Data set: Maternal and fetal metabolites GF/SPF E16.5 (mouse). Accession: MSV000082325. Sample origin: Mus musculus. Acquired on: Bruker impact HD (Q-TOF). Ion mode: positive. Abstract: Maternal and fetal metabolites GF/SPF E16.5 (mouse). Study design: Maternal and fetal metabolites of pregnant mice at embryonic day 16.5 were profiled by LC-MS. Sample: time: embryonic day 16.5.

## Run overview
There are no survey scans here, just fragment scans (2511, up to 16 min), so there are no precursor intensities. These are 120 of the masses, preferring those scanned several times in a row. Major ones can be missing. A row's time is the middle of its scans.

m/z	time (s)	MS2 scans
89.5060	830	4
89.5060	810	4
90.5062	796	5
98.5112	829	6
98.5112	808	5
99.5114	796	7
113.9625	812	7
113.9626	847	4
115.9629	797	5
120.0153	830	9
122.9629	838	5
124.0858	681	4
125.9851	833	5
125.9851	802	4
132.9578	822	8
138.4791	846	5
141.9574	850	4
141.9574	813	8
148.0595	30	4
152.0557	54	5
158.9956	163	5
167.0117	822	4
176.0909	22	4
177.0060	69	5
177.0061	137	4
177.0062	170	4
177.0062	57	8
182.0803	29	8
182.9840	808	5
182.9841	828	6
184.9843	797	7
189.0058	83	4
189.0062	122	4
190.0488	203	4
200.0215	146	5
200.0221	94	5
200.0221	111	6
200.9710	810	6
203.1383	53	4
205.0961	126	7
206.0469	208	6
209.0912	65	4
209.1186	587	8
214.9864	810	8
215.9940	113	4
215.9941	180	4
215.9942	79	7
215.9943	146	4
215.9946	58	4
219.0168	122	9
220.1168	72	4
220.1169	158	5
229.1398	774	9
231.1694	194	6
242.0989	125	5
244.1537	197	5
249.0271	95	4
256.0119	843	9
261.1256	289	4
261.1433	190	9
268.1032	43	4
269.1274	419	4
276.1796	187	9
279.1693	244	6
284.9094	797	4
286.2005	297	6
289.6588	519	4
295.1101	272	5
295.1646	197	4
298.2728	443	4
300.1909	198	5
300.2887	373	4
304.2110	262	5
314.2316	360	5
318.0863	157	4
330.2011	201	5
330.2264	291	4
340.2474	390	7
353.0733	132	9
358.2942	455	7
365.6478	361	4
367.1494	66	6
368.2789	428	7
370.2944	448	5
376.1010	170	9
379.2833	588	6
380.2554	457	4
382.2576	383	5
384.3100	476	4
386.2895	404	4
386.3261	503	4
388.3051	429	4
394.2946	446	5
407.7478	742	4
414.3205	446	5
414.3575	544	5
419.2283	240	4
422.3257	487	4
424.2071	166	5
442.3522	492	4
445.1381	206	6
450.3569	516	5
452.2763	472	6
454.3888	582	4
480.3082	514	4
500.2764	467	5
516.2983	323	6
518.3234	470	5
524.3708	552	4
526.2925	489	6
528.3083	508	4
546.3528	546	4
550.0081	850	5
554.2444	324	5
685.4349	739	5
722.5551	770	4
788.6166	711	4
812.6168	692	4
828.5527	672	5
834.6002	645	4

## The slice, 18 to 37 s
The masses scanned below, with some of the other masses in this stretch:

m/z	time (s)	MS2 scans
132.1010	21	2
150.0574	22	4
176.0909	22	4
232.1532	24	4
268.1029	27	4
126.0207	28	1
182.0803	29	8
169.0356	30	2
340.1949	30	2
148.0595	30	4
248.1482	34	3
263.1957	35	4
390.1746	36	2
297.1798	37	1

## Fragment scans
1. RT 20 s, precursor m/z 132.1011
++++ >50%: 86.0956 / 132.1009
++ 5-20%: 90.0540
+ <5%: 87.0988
C6H14NO2+; most likely C6H13NO2 as [M+H]+. No structure assigned. Estimated probability 0.99. Likely class: Carboxylic acids and derivatives.
Fragment ions:
132.1009 precursor
90.0540 C3H8NO2+ (C3H6 lost)
86.0956 C5H12N+ (CH2O2 lost)
Candidates for C6H13NO2 [M+H]+, with the chance of each:
2-(propylamino)propanoic acid, CCCNC(C)C(=O)O, p=9%
Leucine, CC(C)CC(N)C(=O)O, p=9%
other, p=82%

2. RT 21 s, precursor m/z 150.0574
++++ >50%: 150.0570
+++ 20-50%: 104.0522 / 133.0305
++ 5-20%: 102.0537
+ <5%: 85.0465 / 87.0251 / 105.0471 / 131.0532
Best structure, with high confidence: Methionine, CSCCC(N)C(=O)O (C5H11NO2S, [M+H]+). Estimated probability 0.91. Likely class: Carboxylic acids and derivatives.
Fragment ions:
150.0570 precursor
133.0305 C5H9O2S+ (NH3 lost)
104.0522 C4H10NS+ (CH2O2 lost)
102.0537 C4H8NO2+ (CH4S lost)
Candidates for C5H11NO2S [M+H]+, with the chance of each:
Methionine, CSCCC(N)C(=O)O, p=91%
other, p=9%

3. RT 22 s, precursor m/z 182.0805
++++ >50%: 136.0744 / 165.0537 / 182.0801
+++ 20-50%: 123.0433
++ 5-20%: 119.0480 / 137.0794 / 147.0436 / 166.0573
Neutral formula C9H11NO3 ([M+H]+); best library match Tyrosine, SMILES NC(Cc1ccc(O)cc1)C(=O)O. No standard was run, so an isomer is possible. Compound class: Organic acids and derivatives > Carboxylic acids and derivatives.
Fragment ions:
182.0801 precursor
165.0537 C9H9O3+ (NH3 lost)
147.0436 C9H7O2+ (H2O + NH3 lost)
136.0744 C8H10NO+ (CH2O2 lost)
123.0433 C7H7O2+ (C2H5NO lost)
119.0480 C8H7O+ (CH5NO2 lost)

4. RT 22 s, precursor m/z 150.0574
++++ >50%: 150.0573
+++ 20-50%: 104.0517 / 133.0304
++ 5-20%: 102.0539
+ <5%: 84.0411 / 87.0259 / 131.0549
Best structure, with high confidence: Methionine, CSCCC(N)C(=O)O (C5H11NO2S, [M+H]+). Estimated probability 0.91. Likely class: Carboxylic acids and derivatives.
Fragment ions:
150.0573 precursor
133.0304 C5H9O2S+ (NH3 lost)
104.0517 C4H10NS+ (CH2O2 lost)
102.0539 C4H8NO2+ (CH4S lost)
Candidates for C5H11NO2S [M+H]+, with the chance of each:
Methionine, CSCCC(N)C(=O)O, p=91%
other, p=9%

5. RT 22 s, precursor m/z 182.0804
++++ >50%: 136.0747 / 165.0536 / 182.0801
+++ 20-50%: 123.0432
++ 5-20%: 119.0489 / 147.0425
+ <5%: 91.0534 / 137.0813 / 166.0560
Neutral formula C9H11NO3 ([M+H]+); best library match Tyrosine, SMILES NC(Cc1ccc(O)cc1)C(=O)O. Class: Organic acids and derivatives / Carboxylic acids and derivatives.
Fragment ions:
182.0801 precursor
165.0536 C9H9O3+ (NH3 lost)
147.0425 C9H7O2+ (H2O + NH3 lost)
136.0747 C8H10NO+ (CH2O2 lost)
123.0432 C7H7O2+ (C2H5NO lost)
119.0489 C8H7O+ (CH5NO2 lost)

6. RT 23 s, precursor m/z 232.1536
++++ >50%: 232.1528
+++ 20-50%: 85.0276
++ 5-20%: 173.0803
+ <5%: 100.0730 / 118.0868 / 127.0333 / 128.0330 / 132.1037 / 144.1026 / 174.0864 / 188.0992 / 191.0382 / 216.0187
CAR 4:0, C11H21NO4, [M+H]+; acylcarnitine by its class-specific fragments. The spectrum gives chain length, not branching or attachment site.
Fragment ions:
232.1528 precursor
173.0803 C8H13O4+ (C3H9N lost)
118.0868 C5H12NO2+ (C6H10O2 lost)
85.0276 C4H5O2+ (C7H17NO2 lost)

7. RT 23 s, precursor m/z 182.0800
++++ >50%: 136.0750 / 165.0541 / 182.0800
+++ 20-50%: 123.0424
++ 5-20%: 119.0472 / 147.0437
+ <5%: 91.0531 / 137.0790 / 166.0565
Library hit: Tyrosine; C9H11NO3; [M+H]+; NC(Cc1ccc(O)cc1)C(=O)O. Class: Organic acids and derivatives / Carboxylic acids and derivatives.
Fragment ions:
182.0800 precursor
165.0541 C9H9O3+ (NH3 lost)
147.0437 C9H7O2+ (H2O + NH3 lost)
136.0750 C8H10NO+ (CH2O2 lost)
123.0424 C7H7O2+ (C2H5NO lost)
119.0472 C8H7O+ (CH5NO2 lost)

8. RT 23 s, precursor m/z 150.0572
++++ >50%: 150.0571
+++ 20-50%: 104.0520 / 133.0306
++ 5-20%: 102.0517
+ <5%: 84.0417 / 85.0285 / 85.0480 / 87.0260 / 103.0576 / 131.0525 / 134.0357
Best structure, with high confidence: Methionine, CSCCC(N)C(=O)O (C5H11NO2S, [M+H]+). Estimated probability 0.90. Likely class: Carboxylic acids and derivatives.
Fragment ions:
150.0571 precursor
133.0306 C5H9O2S+ (NH3 lost)
104.0520 C4H10NS+ (CH2O2 lost)
Candidates for C5H11NO2S [M+H]+, with the chance of each:
Methionine, CSCCC(N)C(=O)O, p=90%
other, p=10%

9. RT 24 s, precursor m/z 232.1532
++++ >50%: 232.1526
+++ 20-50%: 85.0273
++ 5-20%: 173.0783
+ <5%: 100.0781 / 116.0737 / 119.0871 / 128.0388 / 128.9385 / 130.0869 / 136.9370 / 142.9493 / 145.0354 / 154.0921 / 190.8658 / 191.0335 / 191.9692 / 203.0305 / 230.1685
Ion formula C11H22NO4+; adduct and structure open. Estimated probability 0.99.
Fragment ions:
232.1526 precursor
173.0783 C8H13O4+ (C3H9N lost)
85.0273 C4H5O2+ (C7H17NO2 lost)

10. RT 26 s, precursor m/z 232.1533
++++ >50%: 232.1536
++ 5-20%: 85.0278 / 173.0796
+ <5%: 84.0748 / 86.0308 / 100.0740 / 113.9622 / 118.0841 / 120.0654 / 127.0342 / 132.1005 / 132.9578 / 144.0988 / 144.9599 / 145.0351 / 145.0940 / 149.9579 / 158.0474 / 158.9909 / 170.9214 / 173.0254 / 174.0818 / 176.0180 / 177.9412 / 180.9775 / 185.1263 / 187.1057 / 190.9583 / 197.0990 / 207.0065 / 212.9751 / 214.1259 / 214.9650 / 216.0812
Ion formula C11H22NO4+; adduct and structure open. Estimated probability 0.99.
Fragment ions:
232.1536 precursor
173.0796 C8H13O4+ (C3H9N lost)
132.1005 C6H14NO2+ (C5H8O2 lost)
120.0654 C4H10NO3+ (C7H12O lost)
118.0841 C5H12NO2+ (C6H10O2 lost)
100.0740 C5H10NO+ (C6H12O3 lost)
85.0278 C4H5O2+ (C7H17NO2 lost)

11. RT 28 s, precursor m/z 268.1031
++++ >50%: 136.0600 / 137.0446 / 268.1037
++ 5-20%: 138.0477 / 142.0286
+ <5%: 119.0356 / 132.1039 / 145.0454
[M+H]+ of C10H13N5O4, probably Adenosine, Nc1ncnc2c1ncn2C1OC(CO)C(O)C1O. Estimated probability 0.76. Likely class: Purine nucleosides.
Fragment ions:
268.1037 precursor
137.0446 C5H5N4O+ (C5H9NO3 lost)
Candidates for C10H13N5O4 [M+H]+, with the chance of each:
Adenosine, Nc1ncnc2c1ncn2C1OC(CO)C(O)C1O, p=76%
other, p=24%

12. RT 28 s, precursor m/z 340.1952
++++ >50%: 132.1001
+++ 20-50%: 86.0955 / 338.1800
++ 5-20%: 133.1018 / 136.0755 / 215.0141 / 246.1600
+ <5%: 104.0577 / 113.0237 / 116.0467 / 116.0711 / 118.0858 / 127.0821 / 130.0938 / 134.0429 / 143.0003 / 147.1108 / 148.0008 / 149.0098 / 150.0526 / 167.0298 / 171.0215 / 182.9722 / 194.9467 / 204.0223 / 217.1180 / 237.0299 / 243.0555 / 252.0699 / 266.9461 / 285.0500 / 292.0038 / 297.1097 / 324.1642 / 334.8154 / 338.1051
Fragments with one fitting formula: 86.0955 C5H12N+. Often a marker: 86.0955 (leucine or isoleucine immonium); isomers are possible. Tentative formulas, best first: C14H30NO8+, score 0.44. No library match.

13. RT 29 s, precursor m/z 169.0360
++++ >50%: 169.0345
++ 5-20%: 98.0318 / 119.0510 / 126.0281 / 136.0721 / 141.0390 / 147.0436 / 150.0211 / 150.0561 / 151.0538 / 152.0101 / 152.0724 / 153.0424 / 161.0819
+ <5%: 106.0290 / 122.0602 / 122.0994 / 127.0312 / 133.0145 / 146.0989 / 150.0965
Ion formula C5H5N4O3+; adduct and structure open. A better scan would help confirm this.

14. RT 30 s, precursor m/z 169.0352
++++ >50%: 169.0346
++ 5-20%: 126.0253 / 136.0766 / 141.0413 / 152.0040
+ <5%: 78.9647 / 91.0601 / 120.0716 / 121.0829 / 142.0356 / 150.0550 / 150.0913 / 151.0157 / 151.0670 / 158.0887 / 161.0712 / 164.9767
Ion formula C5H5N4O3+; adduct and structure open.

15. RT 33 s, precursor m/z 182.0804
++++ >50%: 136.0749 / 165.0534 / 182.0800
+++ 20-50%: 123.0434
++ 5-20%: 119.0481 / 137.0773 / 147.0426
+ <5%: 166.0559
Tyrosine, C9H11NO3, [M+H]+, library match (level 2). SMILES NC(Cc1ccc(O)cc1)C(=O)O. Compound class: Organic acids and derivatives / Carboxylic acids and derivatives.
Fragment ions:
182.0800 precursor
165.0534 C9H9O3+ (NH3 lost)
147.0426 C9H7O2+ (H2O + NH3 lost)
136.0749 C8H10NO+ (CH2O2 lost)
123.0434 C7H7O2+ (C2H5NO lost)
119.0481 C8H7O+ (CH5NO2 lost)

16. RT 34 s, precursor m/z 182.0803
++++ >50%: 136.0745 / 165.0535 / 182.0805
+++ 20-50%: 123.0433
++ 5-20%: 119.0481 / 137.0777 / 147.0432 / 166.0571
Tyrosine, C9H11NO3, [M+H]+, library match (level 2). SMILES NC(Cc1ccc(O)cc1)C(=O)O Isomers are not excluded. Class: Organic acids and derivatives > Carboxylic acids and derivatives.
Fragment ions:
182.0805 precursor
165.0535 C9H9O3+ (NH3 lost)
147.0432 C9H7O2+ (H2O + NH3 lost)
136.0745 C8H10NO+ (CH2O2 lost)
123.0433 C7H7O2+ (C2H5NO lost)
119.0481 C8H7O+ (CH5NO2 lost)

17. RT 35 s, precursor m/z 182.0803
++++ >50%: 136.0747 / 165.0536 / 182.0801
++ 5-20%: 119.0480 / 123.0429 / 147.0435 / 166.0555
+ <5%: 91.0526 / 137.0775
Neutral formula C9H11NO3 ([M+H]+); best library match Tyrosine, SMILES NC(Cc1ccc(O)cc1)C(=O)O. A positional isomer or stereoisomer could give the same spectrum. Class: Organic acids and derivatives > Carboxylic acids and derivatives.
Fragment ions:
182.0801 precursor
165.0536 C9H9O3+ (NH3 lost)
147.0435 C9H7O2+ (H2O + NH3 lost)
136.0747 C8H10NO+ (CH2O2 lost)
123.0429 C7H7O2+ (C2H5NO lost)
119.0480 C8H7O+ (CH5NO2 lost)

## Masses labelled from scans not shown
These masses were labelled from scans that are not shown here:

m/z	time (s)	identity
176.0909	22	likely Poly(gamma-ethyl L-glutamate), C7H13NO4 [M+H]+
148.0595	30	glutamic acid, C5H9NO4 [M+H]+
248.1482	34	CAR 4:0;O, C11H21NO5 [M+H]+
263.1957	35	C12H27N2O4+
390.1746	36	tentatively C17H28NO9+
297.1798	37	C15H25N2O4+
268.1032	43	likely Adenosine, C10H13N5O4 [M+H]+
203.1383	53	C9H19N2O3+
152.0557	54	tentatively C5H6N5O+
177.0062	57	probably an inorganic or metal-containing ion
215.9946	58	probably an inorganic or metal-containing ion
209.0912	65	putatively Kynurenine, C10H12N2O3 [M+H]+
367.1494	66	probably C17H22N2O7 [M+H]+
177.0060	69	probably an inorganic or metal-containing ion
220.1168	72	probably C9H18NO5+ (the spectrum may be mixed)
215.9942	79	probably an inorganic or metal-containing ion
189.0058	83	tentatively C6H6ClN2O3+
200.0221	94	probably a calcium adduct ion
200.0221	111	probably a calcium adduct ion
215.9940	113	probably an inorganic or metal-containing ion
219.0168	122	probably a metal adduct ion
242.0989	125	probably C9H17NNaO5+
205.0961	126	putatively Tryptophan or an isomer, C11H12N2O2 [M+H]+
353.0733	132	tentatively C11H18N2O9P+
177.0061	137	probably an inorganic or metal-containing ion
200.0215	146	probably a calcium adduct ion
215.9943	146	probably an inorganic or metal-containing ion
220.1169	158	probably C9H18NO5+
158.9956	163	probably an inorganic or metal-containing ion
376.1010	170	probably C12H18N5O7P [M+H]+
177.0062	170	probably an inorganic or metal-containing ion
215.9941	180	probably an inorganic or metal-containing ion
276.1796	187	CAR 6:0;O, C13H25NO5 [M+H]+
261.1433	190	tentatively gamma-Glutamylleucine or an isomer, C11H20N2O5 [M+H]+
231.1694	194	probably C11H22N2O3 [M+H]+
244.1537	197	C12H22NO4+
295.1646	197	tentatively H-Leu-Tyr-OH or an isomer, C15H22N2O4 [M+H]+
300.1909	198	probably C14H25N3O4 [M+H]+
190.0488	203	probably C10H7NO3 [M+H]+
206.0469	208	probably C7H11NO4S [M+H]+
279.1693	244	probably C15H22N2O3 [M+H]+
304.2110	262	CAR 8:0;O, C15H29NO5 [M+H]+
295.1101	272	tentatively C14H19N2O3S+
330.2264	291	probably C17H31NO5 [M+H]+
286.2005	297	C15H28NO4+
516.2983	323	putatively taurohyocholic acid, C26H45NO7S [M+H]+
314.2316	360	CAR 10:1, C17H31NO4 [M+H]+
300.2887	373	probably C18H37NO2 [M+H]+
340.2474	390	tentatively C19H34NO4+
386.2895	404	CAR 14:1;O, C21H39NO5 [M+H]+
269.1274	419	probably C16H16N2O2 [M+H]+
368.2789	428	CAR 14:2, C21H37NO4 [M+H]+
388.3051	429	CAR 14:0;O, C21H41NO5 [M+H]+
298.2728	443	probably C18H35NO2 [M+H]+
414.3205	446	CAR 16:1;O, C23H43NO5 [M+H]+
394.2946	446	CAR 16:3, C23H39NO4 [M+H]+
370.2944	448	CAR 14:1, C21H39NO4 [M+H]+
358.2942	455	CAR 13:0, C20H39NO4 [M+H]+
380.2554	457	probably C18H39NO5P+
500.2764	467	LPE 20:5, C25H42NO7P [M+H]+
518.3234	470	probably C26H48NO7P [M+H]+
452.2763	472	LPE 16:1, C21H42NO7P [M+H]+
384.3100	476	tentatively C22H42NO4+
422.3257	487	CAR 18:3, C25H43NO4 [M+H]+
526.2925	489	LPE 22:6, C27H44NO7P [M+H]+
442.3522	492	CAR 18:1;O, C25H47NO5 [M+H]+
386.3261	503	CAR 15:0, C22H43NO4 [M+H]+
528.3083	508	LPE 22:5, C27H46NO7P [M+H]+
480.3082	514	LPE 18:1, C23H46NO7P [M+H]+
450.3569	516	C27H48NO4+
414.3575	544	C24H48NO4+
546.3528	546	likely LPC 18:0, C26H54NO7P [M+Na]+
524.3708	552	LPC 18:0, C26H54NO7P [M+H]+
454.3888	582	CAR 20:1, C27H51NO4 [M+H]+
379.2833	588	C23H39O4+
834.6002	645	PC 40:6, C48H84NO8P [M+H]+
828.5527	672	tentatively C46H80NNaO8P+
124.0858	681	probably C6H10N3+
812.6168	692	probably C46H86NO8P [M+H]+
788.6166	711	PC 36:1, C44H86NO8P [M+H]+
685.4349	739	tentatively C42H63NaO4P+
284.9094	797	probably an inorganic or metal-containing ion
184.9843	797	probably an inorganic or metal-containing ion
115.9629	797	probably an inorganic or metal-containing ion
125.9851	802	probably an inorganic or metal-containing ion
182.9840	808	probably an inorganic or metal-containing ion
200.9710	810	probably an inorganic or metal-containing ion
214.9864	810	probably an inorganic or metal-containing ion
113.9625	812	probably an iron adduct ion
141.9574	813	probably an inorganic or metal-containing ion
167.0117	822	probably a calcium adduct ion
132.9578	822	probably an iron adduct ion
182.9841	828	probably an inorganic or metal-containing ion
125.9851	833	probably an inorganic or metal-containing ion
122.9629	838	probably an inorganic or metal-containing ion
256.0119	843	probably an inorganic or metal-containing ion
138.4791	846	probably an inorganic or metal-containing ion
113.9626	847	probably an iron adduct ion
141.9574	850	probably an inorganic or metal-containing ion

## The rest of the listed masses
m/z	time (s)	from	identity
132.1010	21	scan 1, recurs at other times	probably C6H13NO2 [M+H]+ (perhaps background, or a peak's tail)
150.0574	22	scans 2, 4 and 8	Methionine, C5H11NO2S [M+H]+
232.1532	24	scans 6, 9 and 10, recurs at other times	CAR 4:0, C11H21NO4 [M+H]+ (perhaps background, or a peak's tail)
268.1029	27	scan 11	likely Adenosine, C10H13N5O4 [M+H]+
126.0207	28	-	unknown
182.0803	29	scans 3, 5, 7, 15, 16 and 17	putatively Tyrosine, C9H11NO3 [M+H]+
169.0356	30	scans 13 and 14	probably C5H5N4O3+
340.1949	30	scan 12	unknown
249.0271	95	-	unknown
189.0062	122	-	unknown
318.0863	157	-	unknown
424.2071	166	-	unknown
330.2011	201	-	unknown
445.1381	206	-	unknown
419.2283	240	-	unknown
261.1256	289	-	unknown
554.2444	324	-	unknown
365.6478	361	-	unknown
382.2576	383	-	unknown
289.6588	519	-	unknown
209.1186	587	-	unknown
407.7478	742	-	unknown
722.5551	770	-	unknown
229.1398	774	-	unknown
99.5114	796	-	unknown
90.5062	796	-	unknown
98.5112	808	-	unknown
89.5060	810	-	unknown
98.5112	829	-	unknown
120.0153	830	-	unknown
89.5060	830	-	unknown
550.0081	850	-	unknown